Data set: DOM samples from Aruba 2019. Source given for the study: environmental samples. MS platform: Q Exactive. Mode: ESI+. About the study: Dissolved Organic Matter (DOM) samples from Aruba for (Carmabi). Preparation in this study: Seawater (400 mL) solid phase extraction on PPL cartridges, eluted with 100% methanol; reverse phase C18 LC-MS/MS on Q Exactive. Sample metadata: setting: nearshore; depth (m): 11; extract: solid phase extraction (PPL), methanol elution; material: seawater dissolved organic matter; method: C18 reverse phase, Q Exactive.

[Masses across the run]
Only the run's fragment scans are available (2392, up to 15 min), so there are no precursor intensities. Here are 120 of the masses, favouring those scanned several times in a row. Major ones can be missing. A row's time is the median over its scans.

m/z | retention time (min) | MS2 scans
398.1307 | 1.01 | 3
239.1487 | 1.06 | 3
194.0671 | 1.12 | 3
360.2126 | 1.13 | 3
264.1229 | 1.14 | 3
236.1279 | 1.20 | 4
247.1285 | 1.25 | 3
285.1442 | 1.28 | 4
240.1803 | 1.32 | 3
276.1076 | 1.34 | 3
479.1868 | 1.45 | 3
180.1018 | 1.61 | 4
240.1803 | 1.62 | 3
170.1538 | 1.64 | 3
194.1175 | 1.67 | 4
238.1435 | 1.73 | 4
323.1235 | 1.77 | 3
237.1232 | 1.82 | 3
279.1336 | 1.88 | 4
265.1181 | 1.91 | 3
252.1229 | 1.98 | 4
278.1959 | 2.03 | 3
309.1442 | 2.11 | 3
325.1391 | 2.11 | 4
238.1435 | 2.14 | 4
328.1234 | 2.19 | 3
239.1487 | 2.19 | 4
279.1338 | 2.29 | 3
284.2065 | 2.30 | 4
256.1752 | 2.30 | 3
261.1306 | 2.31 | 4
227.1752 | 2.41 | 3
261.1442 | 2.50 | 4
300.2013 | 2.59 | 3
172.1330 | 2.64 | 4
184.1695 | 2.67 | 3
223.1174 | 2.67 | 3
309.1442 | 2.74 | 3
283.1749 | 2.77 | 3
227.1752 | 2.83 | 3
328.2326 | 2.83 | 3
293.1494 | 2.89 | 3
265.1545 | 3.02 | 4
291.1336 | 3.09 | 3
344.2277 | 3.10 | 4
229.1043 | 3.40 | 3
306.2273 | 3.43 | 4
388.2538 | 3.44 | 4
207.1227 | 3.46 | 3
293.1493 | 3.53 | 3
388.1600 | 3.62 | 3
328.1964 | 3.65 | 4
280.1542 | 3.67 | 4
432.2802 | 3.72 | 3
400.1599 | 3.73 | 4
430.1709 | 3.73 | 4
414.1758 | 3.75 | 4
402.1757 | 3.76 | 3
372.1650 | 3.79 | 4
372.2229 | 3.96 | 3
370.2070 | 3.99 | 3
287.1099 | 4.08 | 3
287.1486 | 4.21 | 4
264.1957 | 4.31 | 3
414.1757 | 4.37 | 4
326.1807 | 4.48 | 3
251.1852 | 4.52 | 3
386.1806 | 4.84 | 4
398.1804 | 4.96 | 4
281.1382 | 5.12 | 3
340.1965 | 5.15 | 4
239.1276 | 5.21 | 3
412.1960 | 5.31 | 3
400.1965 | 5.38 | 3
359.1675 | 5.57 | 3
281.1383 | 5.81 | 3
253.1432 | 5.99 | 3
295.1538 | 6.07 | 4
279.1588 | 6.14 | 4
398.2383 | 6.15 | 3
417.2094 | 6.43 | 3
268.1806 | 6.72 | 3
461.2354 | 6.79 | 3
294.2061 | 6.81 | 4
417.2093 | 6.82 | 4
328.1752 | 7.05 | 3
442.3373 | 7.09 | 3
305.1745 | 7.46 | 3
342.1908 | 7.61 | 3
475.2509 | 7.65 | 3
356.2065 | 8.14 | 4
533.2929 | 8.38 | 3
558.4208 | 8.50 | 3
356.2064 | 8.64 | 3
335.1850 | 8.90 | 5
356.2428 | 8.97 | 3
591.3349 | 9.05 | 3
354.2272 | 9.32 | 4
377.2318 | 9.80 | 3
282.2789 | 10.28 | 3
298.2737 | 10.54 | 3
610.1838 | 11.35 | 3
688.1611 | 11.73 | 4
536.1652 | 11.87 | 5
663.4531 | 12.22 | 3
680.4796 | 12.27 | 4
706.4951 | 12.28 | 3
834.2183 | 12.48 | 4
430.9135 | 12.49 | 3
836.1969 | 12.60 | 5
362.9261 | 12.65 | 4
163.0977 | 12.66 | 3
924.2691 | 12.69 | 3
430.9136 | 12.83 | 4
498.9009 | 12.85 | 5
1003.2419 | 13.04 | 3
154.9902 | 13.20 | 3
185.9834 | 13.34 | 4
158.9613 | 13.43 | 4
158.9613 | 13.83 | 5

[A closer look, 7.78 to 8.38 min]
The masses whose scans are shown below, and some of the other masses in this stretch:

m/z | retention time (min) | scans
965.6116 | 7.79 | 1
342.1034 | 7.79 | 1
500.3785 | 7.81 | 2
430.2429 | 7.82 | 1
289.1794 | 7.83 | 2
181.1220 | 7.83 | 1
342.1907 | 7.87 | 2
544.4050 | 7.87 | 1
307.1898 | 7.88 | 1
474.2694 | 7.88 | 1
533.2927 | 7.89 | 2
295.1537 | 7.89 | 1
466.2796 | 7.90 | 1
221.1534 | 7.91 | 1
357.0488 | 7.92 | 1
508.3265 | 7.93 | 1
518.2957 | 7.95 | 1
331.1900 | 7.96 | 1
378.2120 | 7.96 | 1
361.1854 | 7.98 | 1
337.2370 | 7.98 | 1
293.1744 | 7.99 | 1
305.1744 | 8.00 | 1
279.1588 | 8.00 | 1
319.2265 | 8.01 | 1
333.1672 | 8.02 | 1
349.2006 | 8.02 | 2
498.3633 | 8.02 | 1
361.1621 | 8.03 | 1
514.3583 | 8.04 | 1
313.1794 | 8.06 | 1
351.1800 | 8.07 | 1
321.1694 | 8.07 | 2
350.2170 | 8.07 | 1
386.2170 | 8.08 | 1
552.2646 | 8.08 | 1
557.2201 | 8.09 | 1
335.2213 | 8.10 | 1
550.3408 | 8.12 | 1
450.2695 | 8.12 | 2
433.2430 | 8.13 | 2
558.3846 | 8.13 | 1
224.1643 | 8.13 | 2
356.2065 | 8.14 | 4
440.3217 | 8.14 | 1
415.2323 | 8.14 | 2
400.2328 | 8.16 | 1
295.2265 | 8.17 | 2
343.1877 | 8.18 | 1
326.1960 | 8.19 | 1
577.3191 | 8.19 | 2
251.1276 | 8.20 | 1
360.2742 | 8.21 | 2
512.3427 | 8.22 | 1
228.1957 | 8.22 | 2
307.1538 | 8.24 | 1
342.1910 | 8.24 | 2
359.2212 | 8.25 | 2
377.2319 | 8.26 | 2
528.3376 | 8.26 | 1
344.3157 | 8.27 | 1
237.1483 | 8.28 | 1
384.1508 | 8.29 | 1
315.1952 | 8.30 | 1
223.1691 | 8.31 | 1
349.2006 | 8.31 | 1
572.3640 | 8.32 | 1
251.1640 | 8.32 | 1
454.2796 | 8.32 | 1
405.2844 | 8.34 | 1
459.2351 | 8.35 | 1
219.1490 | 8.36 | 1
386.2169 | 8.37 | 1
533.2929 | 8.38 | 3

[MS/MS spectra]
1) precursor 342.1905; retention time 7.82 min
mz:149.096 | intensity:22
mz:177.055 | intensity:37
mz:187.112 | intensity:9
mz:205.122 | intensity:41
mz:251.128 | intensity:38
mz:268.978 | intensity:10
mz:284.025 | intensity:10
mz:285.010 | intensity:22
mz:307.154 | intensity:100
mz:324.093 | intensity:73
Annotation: Ion C17H28NO6+, likely [M+NH4]+ of C17H24O6; structure open. Estimated probability 0.93.
Peak formulas, by exact mass: 149.096 C10H13O+; 177.055 C10H9O3+; 187.112 C13H15O+; 205.122 C13H17O2+; 251.128 C14H19O4+; 307.154 C17H23O5+

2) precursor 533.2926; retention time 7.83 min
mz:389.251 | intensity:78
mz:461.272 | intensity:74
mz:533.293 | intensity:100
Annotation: Ion C24H46NaO11+, likely [M+Na]+ of C24H46O11; structure open. Estimated probability 0.75.
Peak formulas, by exact mass: 389.251 C18H38NaO7+; 461.272 C21H42NaO9+; 533.293 C24H46NaO11+ (precursor)

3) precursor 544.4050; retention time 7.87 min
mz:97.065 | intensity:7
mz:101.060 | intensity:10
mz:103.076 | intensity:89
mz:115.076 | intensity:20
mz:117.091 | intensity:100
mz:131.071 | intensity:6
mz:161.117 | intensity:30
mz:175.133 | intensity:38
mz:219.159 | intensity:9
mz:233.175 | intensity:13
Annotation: Ion C26H58NO10+, likely [M+NH4]+ of C26H54O10; structure open. Estimated probability 0.97.
Peak formulas, by exact mass: 97.065 C6H9O+; 101.060 C5H9O2+; 103.076 C5H11O2+; 115.076 C6H11O2+; 117.091 C6H13O2+; 131.071 C6H11O3+; 161.117 C8H17O3+; 175.133 C9H19O3+; 219.159 C11H23O4+; 233.175 C12H25O4+
Structure candidates for C26H54O10 [M+NH4]+, most likely first: CC(O)COC(C)COC(C)COC(C)COC(C)COC(C)COC(C)COC(C)COCCO (in silico) 0.15; CCOCC(O)COC(C)COC(C)COC(C)COC(C)COC(C)COC(C)COC(C)CO 0.05; CC(CO)OCC(C)OCC(C)OCC(C)OCC(C)OCC(C)OCC(C)OCC(C)OCCO (in silico) 0.05; other 0.75

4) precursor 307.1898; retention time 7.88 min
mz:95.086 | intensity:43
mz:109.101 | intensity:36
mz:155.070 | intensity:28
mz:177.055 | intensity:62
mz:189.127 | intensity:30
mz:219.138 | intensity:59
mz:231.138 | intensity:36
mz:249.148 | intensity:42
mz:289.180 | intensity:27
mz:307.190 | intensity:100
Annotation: Composition C18H27O4+; not identified further. Estimated probability 0.97.
Peak formulas, by exact mass: 95.086 C7H11+; 109.101 C8H13+; 155.070 C8H11O3+; 177.055 C10H9O3+; 189.127 C13H17O+; 219.138 C14H19O2+; 231.138 C15H19O2+; 249.148 C15H21O3+; 289.180 C18H25O3+; 307.190 C18H27O4+ (precursor)

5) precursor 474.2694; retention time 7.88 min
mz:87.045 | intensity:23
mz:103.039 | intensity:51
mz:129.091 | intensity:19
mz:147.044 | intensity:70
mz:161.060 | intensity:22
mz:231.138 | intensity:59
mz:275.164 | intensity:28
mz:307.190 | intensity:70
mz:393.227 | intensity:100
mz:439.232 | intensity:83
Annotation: Ion C23H40NO9+, likely [M+NH4]+ of C23H36O9; structure open. Estimated probability 0.89.
Peak formulas, by exact mass: 87.045 C4H7O2+; 103.039 C4H7O3+; 129.091 C7H13O2+; 147.044 C9H7O2+; 161.060 C10H9O2+; 231.138 C15H19O2+; 307.190 C18H27O4+; 393.227 C22H33O6+; 439.232 C23H35O8+

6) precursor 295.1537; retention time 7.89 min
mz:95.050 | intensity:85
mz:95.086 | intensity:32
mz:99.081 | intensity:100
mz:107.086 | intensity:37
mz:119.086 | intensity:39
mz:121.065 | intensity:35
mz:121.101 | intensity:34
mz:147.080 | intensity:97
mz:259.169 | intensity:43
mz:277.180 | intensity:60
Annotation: Ion C16H23O5+, likely [M+H]+ of C16H22O5; structure open. Estimated probability 0.84.
Peak formulas, by exact mass: 95.050 C6H7O+; 95.086 C7H11+; 99.081 C6H11O+; 107.086 C8H11+; 119.086 C9H11+; 121.065 C8H9O+; 121.101 C9H13+; 147.080 C10H11O+

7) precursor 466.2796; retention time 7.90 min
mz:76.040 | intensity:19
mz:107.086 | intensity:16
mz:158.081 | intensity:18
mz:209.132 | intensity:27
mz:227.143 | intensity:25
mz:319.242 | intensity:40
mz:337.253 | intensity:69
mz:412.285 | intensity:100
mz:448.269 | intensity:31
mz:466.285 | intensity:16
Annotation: By mass alone: 158.081 C7H12NO3+, 107.086 C8H11+.

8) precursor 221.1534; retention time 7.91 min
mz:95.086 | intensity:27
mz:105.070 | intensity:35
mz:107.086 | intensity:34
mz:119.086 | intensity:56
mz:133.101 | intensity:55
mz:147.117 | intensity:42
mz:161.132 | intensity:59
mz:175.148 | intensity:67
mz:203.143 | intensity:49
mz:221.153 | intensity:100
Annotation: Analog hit: Walleminone | C=C1CC(O)C(O)C(C)C(=O)CC2C1CC2(C)C | [M+H-H2O]+ | delta -14.0157 | -CH2. (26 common, 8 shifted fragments) That gives C14H21O2+. The formula is firmer than the structure.
Peak formulas, by exact mass: 95.086 C7H11+; 105.070 C8H9+; 107.086 C8H11+; 119.086 C9H11+; 133.101 C10H13+; 147.117 C11H15+; 161.132 C12H17+; 175.148 C13H19+; 203.143 C14H19O+; 221.153 C14H21O2+ (precursor)

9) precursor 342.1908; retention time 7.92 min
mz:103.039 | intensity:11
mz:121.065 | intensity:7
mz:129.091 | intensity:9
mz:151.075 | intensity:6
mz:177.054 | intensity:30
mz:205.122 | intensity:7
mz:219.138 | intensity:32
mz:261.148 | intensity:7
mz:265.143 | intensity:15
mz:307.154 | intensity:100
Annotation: Ion C17H28NO6+, likely [M+NH4]+ of C17H24O6; structure open. Estimated probability 0.96.
Peak formulas, by exact mass: 103.039 C4H7O3+; 121.065 C8H9O+; 129.091 C7H13O2+; 151.075 C9H11O2+; 177.054 C10H9O3+; 205.122 C13H17O2+; 219.138 C14H19O2+; 261.148 C16H21O3+; 265.143 C15H21O4+; 307.154 C17H23O5+

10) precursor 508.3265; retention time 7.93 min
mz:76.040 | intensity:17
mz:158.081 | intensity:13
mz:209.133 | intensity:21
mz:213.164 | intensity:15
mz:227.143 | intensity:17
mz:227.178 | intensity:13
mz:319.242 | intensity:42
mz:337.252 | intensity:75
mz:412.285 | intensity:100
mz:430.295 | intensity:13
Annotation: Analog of glycocholic acid (CC(CCC(=O)NCC(=O)O)C1CCC2C3C(O)CC4CC(O)CCC4(C)C3CC(O)C12C); mass difference +42.0106, +C2H2O. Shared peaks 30, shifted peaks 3. That gives C28H45NO7 ([M+H]+). The formula is firmer than the structure.
Peak formulas, by exact mass: 76.040 C2H6NO2+; 158.081 C7H12NO3+; 209.133 C16H17+; 213.164 C16H21+; 227.143 C16H19O+; 412.285 C26H38NO3+; 430.295 C26H40NO4+

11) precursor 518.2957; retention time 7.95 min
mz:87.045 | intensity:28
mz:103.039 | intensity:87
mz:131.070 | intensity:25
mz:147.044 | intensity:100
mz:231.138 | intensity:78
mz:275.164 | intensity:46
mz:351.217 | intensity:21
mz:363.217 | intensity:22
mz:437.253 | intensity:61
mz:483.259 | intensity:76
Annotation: Ion C25H44NO10+, likely [M+NH4]+ of C25H40O10; structure open. Estimated probability 0.89.
Peak formulas, by exact mass: 87.045 C4H7O2+; 103.039 C4H7O3+; 131.070 C6H11O3+; 147.044 C9H7O2+; 231.138 C15H19O2+; 275.164 C17H23O3+; 351.217 C20H31O5+; 437.253 C24H37O7+; 483.259 C25H39O9+

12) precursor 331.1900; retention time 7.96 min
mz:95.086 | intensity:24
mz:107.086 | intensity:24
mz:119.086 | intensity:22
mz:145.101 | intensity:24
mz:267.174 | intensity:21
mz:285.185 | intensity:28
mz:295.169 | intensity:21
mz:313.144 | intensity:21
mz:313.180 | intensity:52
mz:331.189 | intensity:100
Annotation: Composition C20H27O4+; not identified further. Estimated probability 1.00.
Peak formulas, by exact mass: 95.086 C7H11+; 107.086 C8H11+; 119.086 C9H11+; 145.101 C11H13+; 267.174 C19H23O+; 285.185 C19H25O2+; 295.169 C20H23O2+; 313.180 C20H25O3+; 331.189 C20H27O4+ (precursor)

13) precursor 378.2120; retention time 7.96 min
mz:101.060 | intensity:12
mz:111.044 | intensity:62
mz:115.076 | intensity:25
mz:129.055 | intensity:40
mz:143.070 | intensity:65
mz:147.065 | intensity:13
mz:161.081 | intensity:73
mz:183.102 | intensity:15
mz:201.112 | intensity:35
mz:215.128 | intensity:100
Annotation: Ion C17H32NO8+, likely [M+NH4]+ of C17H28O8; structure open. Estimated probability 1.00. Likely class: Carboxylic acids and derivatives.
Peak formulas, by exact mass: 101.060 C5H9O2+; 111.044 C6H7O2+; 115.076 C6H11O2+; 129.055 C6H9O3+; 143.070 C7H11O3+; 147.065 C6H11O4+; 161.081 C7H13O4+; 183.102 C10H15O3+; 201.112 C10H17O4+; 215.128 C11H19O4+
Structure candidates for C17H28O8 [M+NH4]+, most likely first: COC(=O)CCCCC(=O)OCCCCOC(=O)CCCCC(=O)O (in silico) 0.07; O=C(O)CCCCCC(=O)OCCCCOC(=O)CCCCC(=O)O (in silico) 0.04; other 0.89

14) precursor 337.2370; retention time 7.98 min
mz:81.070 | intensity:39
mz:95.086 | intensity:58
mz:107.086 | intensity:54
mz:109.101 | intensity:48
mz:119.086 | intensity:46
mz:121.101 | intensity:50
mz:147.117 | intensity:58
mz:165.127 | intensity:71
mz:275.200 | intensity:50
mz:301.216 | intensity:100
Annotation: Composition C20H33O4+; not identified further. Estimated probability 1.00.
Peak formulas, by exact mass: 81.070 C6H9+; 95.086 C7H11+; 107.086 C8H11+; 109.101 C8H13+; 119.086 C9H11+; 121.101 C9H13+; 147.117 C11H15+; 165.127 C11H17O+; 275.200 C18H27O2+; 301.216 C20H29O2+

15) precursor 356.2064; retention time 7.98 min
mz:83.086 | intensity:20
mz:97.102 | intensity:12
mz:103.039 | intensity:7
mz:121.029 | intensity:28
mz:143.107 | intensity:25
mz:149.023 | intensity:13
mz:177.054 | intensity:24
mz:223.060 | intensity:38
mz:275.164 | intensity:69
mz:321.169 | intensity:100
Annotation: Ion C18H30NO6+, likely [M+NH4]+ of C18H26O6; structure open. Estimated probability 0.93.
Peak formulas, by exact mass: 83.086 C6H11+; 97.102 C7H13+; 103.039 C4H7O3+; 121.029 C7H5O2+; 143.107 C8H15O2+; 149.023 C8H5O3+; 177.054 C10H9O3+; 275.164 C17H23O3+; 321.169 C18H25O5+

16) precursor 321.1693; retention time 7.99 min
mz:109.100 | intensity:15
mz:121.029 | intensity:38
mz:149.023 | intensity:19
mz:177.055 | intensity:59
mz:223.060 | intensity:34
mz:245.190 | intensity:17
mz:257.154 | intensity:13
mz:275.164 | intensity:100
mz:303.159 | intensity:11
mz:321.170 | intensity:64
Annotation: Composition C18H25O5+; not identified further. Estimated probability 0.98.
Peak formulas, by exact mass: 121.029 C7H5O2+; 149.023 C8H5O3+; 177.055 C10H9O3+; 223.060 C11H11O5+; 257.154 C17H21O2+; 275.164 C17H23O3+; 303.159 C18H23O4+; 321.170 C18H25O5+ (precursor)

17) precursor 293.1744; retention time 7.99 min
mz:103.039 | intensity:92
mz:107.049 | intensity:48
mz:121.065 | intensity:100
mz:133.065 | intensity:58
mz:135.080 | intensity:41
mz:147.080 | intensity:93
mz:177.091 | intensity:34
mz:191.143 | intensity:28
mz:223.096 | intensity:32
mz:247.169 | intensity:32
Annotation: Composition C17H25O4+; not identified further. Estimated probability 0.99.
Peak formulas, by exact mass: 103.039 C4H7O3+; 107.049 C7H7O+; 121.065 C8H9O+; 133.065 C9H9O+; 135.080 C9H11O+; 147.080 C10H11O+; 177.091 C11H13O2+; 191.143 C13H19O+; 223.096 C12H15O4+; 247.169 C16H23O2+

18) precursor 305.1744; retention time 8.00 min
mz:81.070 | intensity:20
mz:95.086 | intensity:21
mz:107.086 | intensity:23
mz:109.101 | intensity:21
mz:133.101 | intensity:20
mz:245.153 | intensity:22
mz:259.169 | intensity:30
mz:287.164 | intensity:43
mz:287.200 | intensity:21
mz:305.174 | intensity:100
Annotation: Composition C18H25O4+; not identified further. Estimated probability 1.00.
Peak formulas, by exact mass: 81.070 C6H9+; 95.086 C7H11+; 107.086 C8H11+; 109.101 C8H13+; 133.101 C10H13+; 245.153 C16H21O2+; 259.169 C17H23O2+; 287.164 C18H23O3+; 305.174 C18H25O4+ (precursor)

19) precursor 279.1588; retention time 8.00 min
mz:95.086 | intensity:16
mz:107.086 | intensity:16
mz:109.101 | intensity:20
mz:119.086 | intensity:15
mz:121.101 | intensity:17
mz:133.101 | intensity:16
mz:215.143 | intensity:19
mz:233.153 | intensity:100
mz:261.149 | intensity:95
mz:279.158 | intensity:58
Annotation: Ion C16H23O4+, likely [M+H]+ of C16H22O4; structure open. Estimated probability 0.87.
Peak formulas, by exact mass: 95.086 C7H11+; 107.086 C8H11+; 109.101 C8H13+; 119.086 C9H11+; 121.101 C9H13+; 133.101 C10H13+; 215.143 C15H19O+; 233.153 C15H21O2+; 261.149 C16H21O3+; 279.158 C16H23O4+ (precursor)

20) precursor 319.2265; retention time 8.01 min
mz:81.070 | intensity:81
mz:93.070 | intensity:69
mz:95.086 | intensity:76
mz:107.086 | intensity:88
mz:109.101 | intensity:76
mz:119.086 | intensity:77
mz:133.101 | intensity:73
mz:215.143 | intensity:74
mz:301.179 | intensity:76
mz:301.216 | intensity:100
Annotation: Composition C20H31O3+; not identified further. Estimated probability 1.00.
Peak formulas, by exact mass: 81.070 C6H9+; 93.070 C7H9+; 95.086 C7H11+; 107.086 C8H11+; 109.101 C8H13+; 119.086 C9H11+; 133.101 C10H13+; 215.143 C15H19O+; 301.216 C20H29O2+

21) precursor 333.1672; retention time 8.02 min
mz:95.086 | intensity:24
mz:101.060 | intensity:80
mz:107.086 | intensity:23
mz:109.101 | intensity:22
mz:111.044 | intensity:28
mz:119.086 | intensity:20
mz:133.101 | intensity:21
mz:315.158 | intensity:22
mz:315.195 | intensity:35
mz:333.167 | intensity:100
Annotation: Ion formula probably C17H26NaO5+. Estimated probability 0.54.
Peak formulas, by exact mass: 95.086 C7H11+; 101.060 C5H9O2+; 107.086 C8H11+; 109.101 C8H13+; 111.044 C6H7O2+; 119.086 C9H11+; 133.101 C10H13+; 315.158 C17H24NaO4+; 333.167 C17H26NaO5+ (precursor)

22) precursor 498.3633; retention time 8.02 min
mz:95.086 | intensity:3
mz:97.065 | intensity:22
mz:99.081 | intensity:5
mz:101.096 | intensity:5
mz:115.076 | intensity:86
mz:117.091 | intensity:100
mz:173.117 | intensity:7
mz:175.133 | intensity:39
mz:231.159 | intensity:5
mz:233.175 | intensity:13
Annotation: Ion C24H52NO9+, likely [M+NH4]+ of C24H48O9; structure open. Estimated probability 0.91.
Peak formulas, by exact mass: 97.065 C6H9O+; 99.081 C6H11O+; 101.096 C6H13O+; 115.076 C6H11O2+; 117.091 C6H13O2+; 173.117 C9H17O3+; 175.133 C9H19O3+; 231.159 C12H23O4+; 233.175 C12H25O4+

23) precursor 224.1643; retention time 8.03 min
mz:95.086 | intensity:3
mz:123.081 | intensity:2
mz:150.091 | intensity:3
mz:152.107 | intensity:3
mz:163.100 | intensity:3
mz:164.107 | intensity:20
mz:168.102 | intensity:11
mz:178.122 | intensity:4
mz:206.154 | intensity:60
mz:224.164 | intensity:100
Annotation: Ion C13H22NO2+, likely [M+H]+ of C13H21NO2; structure open. Estimated probability 0.83.
Peak formulas, by exact mass: 95.086 C7H11+; 123.081 C8H11O+; 150.091 C9H12NO+; 152.107 C9H14NO+; 164.107 C10H14NO+; 168.102 C9H14NO2+; 206.154 C13H20NO+; 224.164 C13H22NO2+ (precursor)

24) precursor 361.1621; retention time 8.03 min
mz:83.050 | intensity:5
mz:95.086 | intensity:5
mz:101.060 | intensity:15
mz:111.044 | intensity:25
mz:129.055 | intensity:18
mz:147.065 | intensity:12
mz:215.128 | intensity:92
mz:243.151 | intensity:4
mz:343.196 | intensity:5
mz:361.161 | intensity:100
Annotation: Ion C18H26NaO6+, likely [M+Na]+ of C18H26O6; structure open. Estimated probability 0.76.
Peak formulas, by exact mass: 83.050 C5H7O+; 95.086 C7H11+; 101.060 C5H9O2+; 111.044 C6H7O2+; 129.055 C6H9O3+; 147.065 C6H11O4+; 215.128 C11H19O4+; 361.161 C18H26NaO6+ (precursor)

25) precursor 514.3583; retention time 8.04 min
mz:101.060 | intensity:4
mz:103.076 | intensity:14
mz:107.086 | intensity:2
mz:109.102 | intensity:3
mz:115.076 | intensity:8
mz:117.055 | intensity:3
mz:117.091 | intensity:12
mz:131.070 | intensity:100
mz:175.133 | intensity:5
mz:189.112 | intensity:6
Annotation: Ion C24H52NO10+, likely [M+NH4]+ of C24H48O10; structure open. Estimated probability 0.96. Likely class: Organooxygen compounds.
Peak formulas, by exact mass: 101.060 C5H9O2+; 103.076 C5H11O2+; 115.076 C6H11O2+; 117.091 C6H13O2+; 131.070 C6H11O3+; 175.133 C9H19O3+; 189.112 C9H17O4+
Structure candidates for C24H48O10 [M+NH4]+, most likely first: CC(O)COC(C)COC(C)COC(C)COC(C)COC(C)COC(C)COC(C)C(=O)O (in silico) 0.13; CC(O)COC(C)COC(C)COC(C)COC(C)COC(C)COC(C)COCCC(=O)O 0.10; CC(O)COC(C)COC(C)COC(C)C(=O)OC(C)COC(C)COC(C)COC(C)CO 0.04; other 0.73

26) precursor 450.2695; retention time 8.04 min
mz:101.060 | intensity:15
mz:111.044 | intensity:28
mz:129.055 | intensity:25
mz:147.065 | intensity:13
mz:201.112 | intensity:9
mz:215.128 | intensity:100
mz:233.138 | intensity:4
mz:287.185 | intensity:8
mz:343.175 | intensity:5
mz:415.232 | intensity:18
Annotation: Ion C21H40NO9+, likely [M+NH4]+ of C21H36O9; structure open. Estimated probability 0.99.
Peak formulas, by exact mass: 101.060 C5H9O2+; 111.044 C6H7O2+; 129.055 C6H9O3+; 147.065 C6H11O4+; 201.112 C10H17O4+; 215.128 C11H19O4+; 233.138 C11H21O5+; 287.185 C15H27O5+; 415.232 C21H35O8+

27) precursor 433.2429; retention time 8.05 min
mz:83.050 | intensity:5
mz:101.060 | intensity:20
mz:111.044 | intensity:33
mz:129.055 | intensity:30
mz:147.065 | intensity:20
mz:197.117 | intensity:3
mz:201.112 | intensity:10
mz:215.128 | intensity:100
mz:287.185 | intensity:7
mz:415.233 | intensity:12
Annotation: Elutes with scan 26, and the two masses fit one molecule, C21H36O9, as [M+NH4]+ there and [M+H]+ here. So this ion is probably C21H37O9+.
Peak formulas, by exact mass: 83.050 C5H7O+; 101.060 C5H9O2+; 111.044 C6H7O2+; 129.055 C6H9O3+; 147.065 C6H11O4+; 201.112 C10H17O4+; 215.128 C11H19O4+; 287.185 C15H27O5+; 415.233 C21H35O8+

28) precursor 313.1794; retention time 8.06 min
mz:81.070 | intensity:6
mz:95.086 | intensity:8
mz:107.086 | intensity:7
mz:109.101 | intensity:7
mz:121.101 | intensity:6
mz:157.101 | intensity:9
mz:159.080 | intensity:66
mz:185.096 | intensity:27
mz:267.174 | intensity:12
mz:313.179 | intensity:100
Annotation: Composition C20H25O3+; not identified further. Estimated probability 0.99.
Peak formulas, by exact mass: 81.070 C6H9+; 95.086 C7H11+; 107.086 C8H11+; 109.101 C8H13+; 121.101 C9H13+; 157.101 C12H13+; 159.080 C11H11O+; 185.096 C13H13O+; 267.174 C19H23O+; 313.179 C20H25O3+ (precursor)

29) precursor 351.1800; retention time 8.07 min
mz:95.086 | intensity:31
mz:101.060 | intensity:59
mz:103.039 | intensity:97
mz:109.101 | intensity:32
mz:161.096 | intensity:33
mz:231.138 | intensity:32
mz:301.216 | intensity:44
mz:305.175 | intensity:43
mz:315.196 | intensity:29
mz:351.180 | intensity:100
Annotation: Composition C19H27O6+; not identified further. Estimated probability 0.98.
Peak formulas, by exact mass: 95.086 C7H11+; 101.060 C5H9O2+; 103.039 C4H7O3+; 109.101 C8H13+; 161.096 C11H13O+; 231.138 C15H19O2+; 305.175 C18H25O4+; 351.180 C19H27O6+ (precursor)

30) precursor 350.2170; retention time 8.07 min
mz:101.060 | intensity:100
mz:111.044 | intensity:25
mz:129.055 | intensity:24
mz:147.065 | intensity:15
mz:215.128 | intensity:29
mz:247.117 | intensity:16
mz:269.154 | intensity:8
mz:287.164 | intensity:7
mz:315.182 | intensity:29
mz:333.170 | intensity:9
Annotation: Ion C16H32NO7+, likely [M+NH4]+ of C16H28O7; structure open. Estimated probability 0.93.
Peak formulas, by exact mass: 101.060 C5H9O2+; 111.044 C6H7O2+; 129.055 C6H9O3+; 147.065 C6H11O4+; 215.128 C11H19O4+; 247.117 C11H19O6+

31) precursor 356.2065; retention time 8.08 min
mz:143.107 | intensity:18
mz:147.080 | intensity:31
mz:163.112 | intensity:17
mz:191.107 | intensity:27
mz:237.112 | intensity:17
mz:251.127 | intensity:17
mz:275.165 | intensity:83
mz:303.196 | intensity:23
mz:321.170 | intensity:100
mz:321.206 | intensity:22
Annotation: Ion C18H30NO6+, likely [M+NH4]+ of C18H26O6; structure open. Estimated probability 0.95.
Peak formulas, by exact mass: 143.107 C8H15O2+; 147.080 C10H11O+; 163.112 C11H15O+; 191.107 C12H15O2+; 237.112 C13H17O4+; 251.127 C14H19O4+; 275.165 C17H23O3+; 321.170 C18H25O5+

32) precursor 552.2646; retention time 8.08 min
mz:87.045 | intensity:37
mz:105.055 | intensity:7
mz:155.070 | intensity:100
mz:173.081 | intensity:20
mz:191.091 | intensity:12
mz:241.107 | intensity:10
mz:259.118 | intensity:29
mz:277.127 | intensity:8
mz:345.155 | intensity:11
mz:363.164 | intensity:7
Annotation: Likely CC(O)CC(=O)OC(C)CC(=O)OC(C)CC(=O)OC(C)CC(=O)OC(C)CC(=O)OC(C)CC(=O)O (C24H38O13, [M+NH4]+). Estimated probability 0.74. Likely class: Carboxylic acids and derivatives.
Peak formulas, by exact mass: 87.045 C4H7O2+; 105.055 C4H9O3+; 155.070 C8H11O3+; 173.081 C8H13O4+; 191.091 C8H15O5+; 241.107 C12H17O5+; 259.118 C12H19O6+; 345.155 C16H25O8+; 363.164 C16H27O9+
Structure candidates for C24H38O13 [M+NH4]+, most likely first: CC(O)CC(=O)OC(C)CC(=O)OC(C)CC(=O)OC(C)CC(=O)OC(C)CC(=O)OC(C)CC(=O)O 0.74; other 0.26

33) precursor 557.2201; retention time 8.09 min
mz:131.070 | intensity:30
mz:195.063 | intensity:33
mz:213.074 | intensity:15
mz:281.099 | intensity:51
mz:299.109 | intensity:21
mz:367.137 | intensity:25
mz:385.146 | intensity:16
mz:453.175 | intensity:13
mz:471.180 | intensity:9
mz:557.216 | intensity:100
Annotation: Elutes with scan 32, and the two masses fit one molecule, C24H38O13, as [M+NH4]+ there and [M+Na]+ here. From this scan alone: By mass alone: 131.070 C6H11O3+.

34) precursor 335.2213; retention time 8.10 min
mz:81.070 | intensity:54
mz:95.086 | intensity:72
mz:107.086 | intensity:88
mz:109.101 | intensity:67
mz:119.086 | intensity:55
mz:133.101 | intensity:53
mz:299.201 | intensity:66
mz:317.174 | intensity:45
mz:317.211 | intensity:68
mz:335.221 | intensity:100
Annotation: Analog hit: Verrucarol | CC1=CC2OC3CC(O)C(C)(C2(CO)CC1)C31CO1 | [M+H]+ | delta +68.0626 | +C5H8. 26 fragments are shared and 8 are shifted. Formula C20H30O4, [M+H]+. Treat the relationship as a lead only.
Peak formulas, by exact mass: 81.070 C6H9+; 95.086 C7H11+; 107.086 C8H11+; 109.101 C8H13+; 119.086 C9H11+; 133.101 C10H13+; 299.201 C20H27O2+; 317.211 C20H29O3+; 335.221 C20H31O4+ (precursor)

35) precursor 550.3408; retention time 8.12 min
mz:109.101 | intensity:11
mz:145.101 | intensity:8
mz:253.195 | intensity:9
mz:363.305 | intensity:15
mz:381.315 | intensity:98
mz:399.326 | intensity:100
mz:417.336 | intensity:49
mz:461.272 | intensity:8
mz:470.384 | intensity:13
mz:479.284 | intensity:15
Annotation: Ion C27H52NO8S+, likely [M+NH4]+ of C27H48O8S; structure open.

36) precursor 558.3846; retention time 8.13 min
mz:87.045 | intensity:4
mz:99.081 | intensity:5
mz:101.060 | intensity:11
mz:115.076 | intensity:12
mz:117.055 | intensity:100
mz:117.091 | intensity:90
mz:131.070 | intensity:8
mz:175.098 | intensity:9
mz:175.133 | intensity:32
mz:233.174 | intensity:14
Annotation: Ion C26H56NO11+, likely [M+NH4]+ of C26H52O11; structure open. Estimated probability 0.95.
Peak formulas, by exact mass: 87.045 C4H7O2+; 99.081 C6H11O+; 101.060 C5H9O2+; 115.076 C6H11O2+; 117.055 C5H9O3+; 117.091 C6H13O2+; 131.070 C6H11O3+; 175.098 C8H15O4+; 175.133 C9H19O3+; 233.174 C12H25O4+
Structure candidates for C26H52O11 [M+NH4]+, most likely first: CC(O)COC(C)COC(C)COC(C)COC(C)COC(C)COC(C)COC(C)COCC(=O)O (in silico) 0.09; CC(CO)OCC(C)OCC(C)OCC(C)OCC(C)OCC(C)OCC(C)OCC(C)OCC(=O)O (in silico) 0.03; other 0.88

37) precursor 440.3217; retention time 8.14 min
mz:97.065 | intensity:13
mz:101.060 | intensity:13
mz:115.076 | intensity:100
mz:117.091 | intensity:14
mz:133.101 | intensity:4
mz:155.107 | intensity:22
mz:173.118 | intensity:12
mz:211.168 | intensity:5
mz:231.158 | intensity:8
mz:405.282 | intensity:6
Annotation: Ion C21H46NO8+, likely [M+NH4]+ of C21H42O8; structure open. Estimated probability 0.93.
Peak formulas, by exact mass: 97.065 C6H9O+; 101.060 C5H9O2+; 115.076 C6H11O2+; 117.091 C6H13O2+; 155.107 C9H15O2+; 173.118 C9H17O3+; 231.158 C12H23O4+

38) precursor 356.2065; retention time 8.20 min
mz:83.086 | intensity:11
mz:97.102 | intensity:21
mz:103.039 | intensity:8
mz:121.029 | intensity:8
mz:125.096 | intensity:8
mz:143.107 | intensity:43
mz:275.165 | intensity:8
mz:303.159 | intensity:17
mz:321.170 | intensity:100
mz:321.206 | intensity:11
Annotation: Ion C18H30NO6+, likely [M+NH4]+ of C18H26O6; structure open. Estimated probability 0.92.
Peak formulas, by exact mass: 83.086 C6H11+; 97.102 C7H13+; 103.039 C4H7O3+; 121.029 C7H5O2+; 125.096 C8H13O+; 143.107 C8H15O2+; 275.165 C17H23O3+; 303.159 C18H23O4+; 321.170 C18H25O5+

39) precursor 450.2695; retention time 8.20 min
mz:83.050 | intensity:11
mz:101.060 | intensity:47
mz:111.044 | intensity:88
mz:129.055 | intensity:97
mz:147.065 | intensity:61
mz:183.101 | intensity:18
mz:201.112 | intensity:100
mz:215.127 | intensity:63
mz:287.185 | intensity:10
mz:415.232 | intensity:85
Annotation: Ion C21H40NO9+, likely [M+NH4]+ of C21H36O9; structure open. Estimated probability 0.98.
Peak formulas, by exact mass: 83.050 C5H7O+; 101.060 C5H9O2+; 111.044 C6H7O2+; 129.055 C6H9O3+; 147.065 C6H11O4+; 183.101 C10H15O3+; 201.112 C10H17O4+; 215.127 C11H19O4+

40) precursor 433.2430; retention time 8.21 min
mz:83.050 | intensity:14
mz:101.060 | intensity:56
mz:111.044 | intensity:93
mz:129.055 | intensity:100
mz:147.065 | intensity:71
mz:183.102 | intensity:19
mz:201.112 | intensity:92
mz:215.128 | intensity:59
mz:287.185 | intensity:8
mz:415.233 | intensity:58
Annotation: Comes out with scan 26, and the two masses fit one molecule, C21H36O9, as [M+NH4]+ there and [M+H]+ here. The ion is then C21H37O9+.
Peak formulas, by exact mass: 83.050 C5H7O+; 101.060 C5H9O2+; 111.044 C6H7O2+; 129.055 C6H9O3+; 147.065 C6H11O4+; 183.102 C10H15O3+; 201.112 C10H17O4+; 215.128 C11H19O4+; 287.185 C15H27O5+; 415.233 C21H35O8+

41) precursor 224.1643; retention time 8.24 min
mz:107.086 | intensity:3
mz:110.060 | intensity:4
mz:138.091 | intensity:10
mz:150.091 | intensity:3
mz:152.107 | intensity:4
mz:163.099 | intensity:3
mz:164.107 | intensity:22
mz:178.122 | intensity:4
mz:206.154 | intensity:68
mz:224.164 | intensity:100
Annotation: Ion C13H22NO2+, likely [M+H]+ of C13H21NO2; structure open. Estimated probability 0.83.
Peak formulas, by exact mass: 107.086 C8H11+; 110.060 C6H8NO+; 138.091 C8H12NO+; 150.091 C9H12NO+; 152.107 C9H14NO+; 164.107 C10H14NO+; 206.154 C13H20NO+; 224.164 C13H22NO2+ (precursor)

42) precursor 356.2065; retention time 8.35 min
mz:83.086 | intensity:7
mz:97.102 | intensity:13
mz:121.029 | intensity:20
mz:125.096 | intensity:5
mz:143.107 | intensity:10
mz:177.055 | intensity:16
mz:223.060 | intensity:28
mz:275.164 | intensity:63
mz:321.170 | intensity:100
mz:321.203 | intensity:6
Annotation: Ion C18H30NO6+, likely [M+NH4]+ of C18H26O6; structure open. Estimated probability 0.94.
Peak formulas, by exact mass: 83.086 C6H11+; 97.102 C7H13+; 121.029 C7H5O2+; 125.096 C8H13O+; 143.107 C8H15O2+; 177.055 C10H9O3+; 275.164 C17H23O3+; 321.170 C18H25O5+

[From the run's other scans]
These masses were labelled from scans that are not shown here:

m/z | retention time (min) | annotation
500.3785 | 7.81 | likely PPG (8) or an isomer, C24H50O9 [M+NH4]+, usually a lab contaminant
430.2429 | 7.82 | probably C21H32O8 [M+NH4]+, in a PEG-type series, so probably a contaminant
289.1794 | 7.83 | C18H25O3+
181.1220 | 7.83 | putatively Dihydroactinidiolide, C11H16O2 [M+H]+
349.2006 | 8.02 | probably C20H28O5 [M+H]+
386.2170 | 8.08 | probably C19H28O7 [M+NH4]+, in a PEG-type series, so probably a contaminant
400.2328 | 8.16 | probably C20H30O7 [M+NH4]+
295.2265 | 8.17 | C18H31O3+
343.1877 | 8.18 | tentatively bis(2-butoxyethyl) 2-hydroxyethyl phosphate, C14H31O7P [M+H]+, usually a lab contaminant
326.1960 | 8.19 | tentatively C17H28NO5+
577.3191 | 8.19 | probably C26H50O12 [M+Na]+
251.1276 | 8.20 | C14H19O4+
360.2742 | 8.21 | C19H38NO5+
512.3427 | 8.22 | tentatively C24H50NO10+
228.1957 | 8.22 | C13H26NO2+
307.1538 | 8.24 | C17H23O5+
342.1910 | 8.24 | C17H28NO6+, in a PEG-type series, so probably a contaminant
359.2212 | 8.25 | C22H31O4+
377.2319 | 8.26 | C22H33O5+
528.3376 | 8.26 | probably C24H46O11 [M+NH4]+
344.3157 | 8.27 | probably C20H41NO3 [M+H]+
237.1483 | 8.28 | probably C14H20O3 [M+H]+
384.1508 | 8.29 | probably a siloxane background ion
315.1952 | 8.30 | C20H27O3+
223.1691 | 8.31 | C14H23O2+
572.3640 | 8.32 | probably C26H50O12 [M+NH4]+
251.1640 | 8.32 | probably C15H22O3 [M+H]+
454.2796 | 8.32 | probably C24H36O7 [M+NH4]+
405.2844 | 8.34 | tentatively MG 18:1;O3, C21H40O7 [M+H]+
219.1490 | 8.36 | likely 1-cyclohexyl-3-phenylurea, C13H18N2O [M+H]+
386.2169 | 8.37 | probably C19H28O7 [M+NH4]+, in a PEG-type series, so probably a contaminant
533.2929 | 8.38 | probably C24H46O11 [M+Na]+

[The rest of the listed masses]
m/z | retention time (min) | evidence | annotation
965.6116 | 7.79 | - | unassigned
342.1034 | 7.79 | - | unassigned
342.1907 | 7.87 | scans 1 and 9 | probably C17H24O6 [M+NH4]+, in a PEG-type series, so probably a contaminant
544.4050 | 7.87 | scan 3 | probably C26H54O10 [M+NH4]+
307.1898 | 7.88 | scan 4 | C18H27O4+
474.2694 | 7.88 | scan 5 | probably C23H36O9 [M+NH4]+, in a PEG-type series, so probably a contaminant
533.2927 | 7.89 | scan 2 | probably C24H46O11 [M+Na]+
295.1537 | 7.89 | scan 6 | probably C16H22O5 [M+H]+
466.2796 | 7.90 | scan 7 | unassigned
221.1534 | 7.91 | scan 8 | C14H21O2+
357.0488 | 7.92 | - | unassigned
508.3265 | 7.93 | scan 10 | probably C28H45NO7 [M+H]+
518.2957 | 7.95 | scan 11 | probably C25H40O10 [M+NH4]+, in a PEG-type series, so probably a contaminant
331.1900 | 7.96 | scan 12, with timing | probably [M+H-H2O]+ of the molecule that gives 349.2006 (C20H28O5)
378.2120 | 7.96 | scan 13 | probably C17H28O8 [M+NH4]+
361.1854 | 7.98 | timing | probably [M+H]+ of the molecule that gives 378.2120 (C17H28O8)
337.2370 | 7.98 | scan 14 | C20H33O4+
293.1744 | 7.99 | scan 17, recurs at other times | C17H25O4+ (perhaps background, or a peak's tail)
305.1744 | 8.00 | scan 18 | C18H25O4+
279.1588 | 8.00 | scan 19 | probably C16H22O4 [M+H]+
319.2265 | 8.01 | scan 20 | C20H31O3+
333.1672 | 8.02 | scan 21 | tentatively C17H26NaO5+
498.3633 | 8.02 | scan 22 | probably C24H48O9 [M+NH4]+
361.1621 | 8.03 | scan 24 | probably C18H26O6 [M+Na]+
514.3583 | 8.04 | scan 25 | probably C24H48O10 [M+NH4]+
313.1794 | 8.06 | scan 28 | C20H25O3+
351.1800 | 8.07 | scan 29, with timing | probably [M+H-H2O]+ of the molecule that gives 386.2170 (C19H28O7), in a PEG-type series, so probably a contaminant
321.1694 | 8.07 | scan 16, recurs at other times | C18H25O5+ (perhaps background, or a peak's tail)
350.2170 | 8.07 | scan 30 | probably C16H28O7 [M+NH4]+
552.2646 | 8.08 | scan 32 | likely CC(O)CC(=O)OC(C)CC(=O)OC(C)CC(=O)OC(C)CC(=O)OC(C)CC(=O)OC(C)CC(=O)O, C24H38O13 [M+NH4]+, usually a lab contaminant
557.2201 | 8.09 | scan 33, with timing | probably [M+Na]+ of the molecule that gives 552.2646 (C24H38O13), usually a lab contaminant
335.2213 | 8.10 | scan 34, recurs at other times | probably C20H30O4 [M+H]+ (perhaps background, or a peak's tail)
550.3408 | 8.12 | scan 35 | probably C27H48O8S [M+NH4]+
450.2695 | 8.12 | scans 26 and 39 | probably C21H36O9 [M+NH4]+
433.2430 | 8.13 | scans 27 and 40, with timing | probably [M+H]+ of the molecule that gives 450.2695 (C21H36O9)
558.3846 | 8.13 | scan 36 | probably C26H52O11 [M+NH4]+
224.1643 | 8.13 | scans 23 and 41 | probably C13H21NO2 [M+H]+
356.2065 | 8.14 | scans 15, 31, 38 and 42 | probably C18H26O6 [M+NH4]+
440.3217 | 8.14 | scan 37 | probably C21H42O8 [M+NH4]+
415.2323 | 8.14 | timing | probably [M+H-H2O]+ of the molecule that gives 450.2695 (C21H36O9)
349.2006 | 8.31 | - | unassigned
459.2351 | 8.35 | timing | probably [M+Na]+ of the molecule that gives 454.2796 (C24H36O7)

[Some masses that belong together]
- At 7.96 min, 2 masses probably come from one molecule, C17H28O8: 378.2120 [M+NH4]+ and 361.1854 [M+H]+.
- At 8.02 min, 2 masses probably come from one molecule, C20H28O5: 349.2006 [M+H]+ and 331.1900 [M+H-H2O]+.
- At 8.08 min, 2 masses probably come from one molecule, C19H28O7, in a PEG-type series, so probably a contaminant: 386.2170 [M+NH4]+ and 351.1800 [M+H-H2O]+.
- At 8.08 min, 2 masses probably come from one molecule, likely CC(O)CC(=O)OC(C)CC(=O)OC(C)CC(=O)OC(C)CC(=O)OC(C)CC(=O)OC(C)CC(=O)O (C24H38O13), usually a lab contaminant: 552.2646 [M+NH4]+ and 557.2201 [M+Na]+.
- At 8.12 min, 3 masses probably come from one molecule, C21H36O9: 450.2695 [M+NH4]+, 433.2430 [M+H]+ and 415.2323 [M+H-H2O]+.
- At 8.32 min, 2 masses probably come from one molecule, C24H36O7: 454.2796 [M+NH4]+ and 459.2351 [M+Na]+.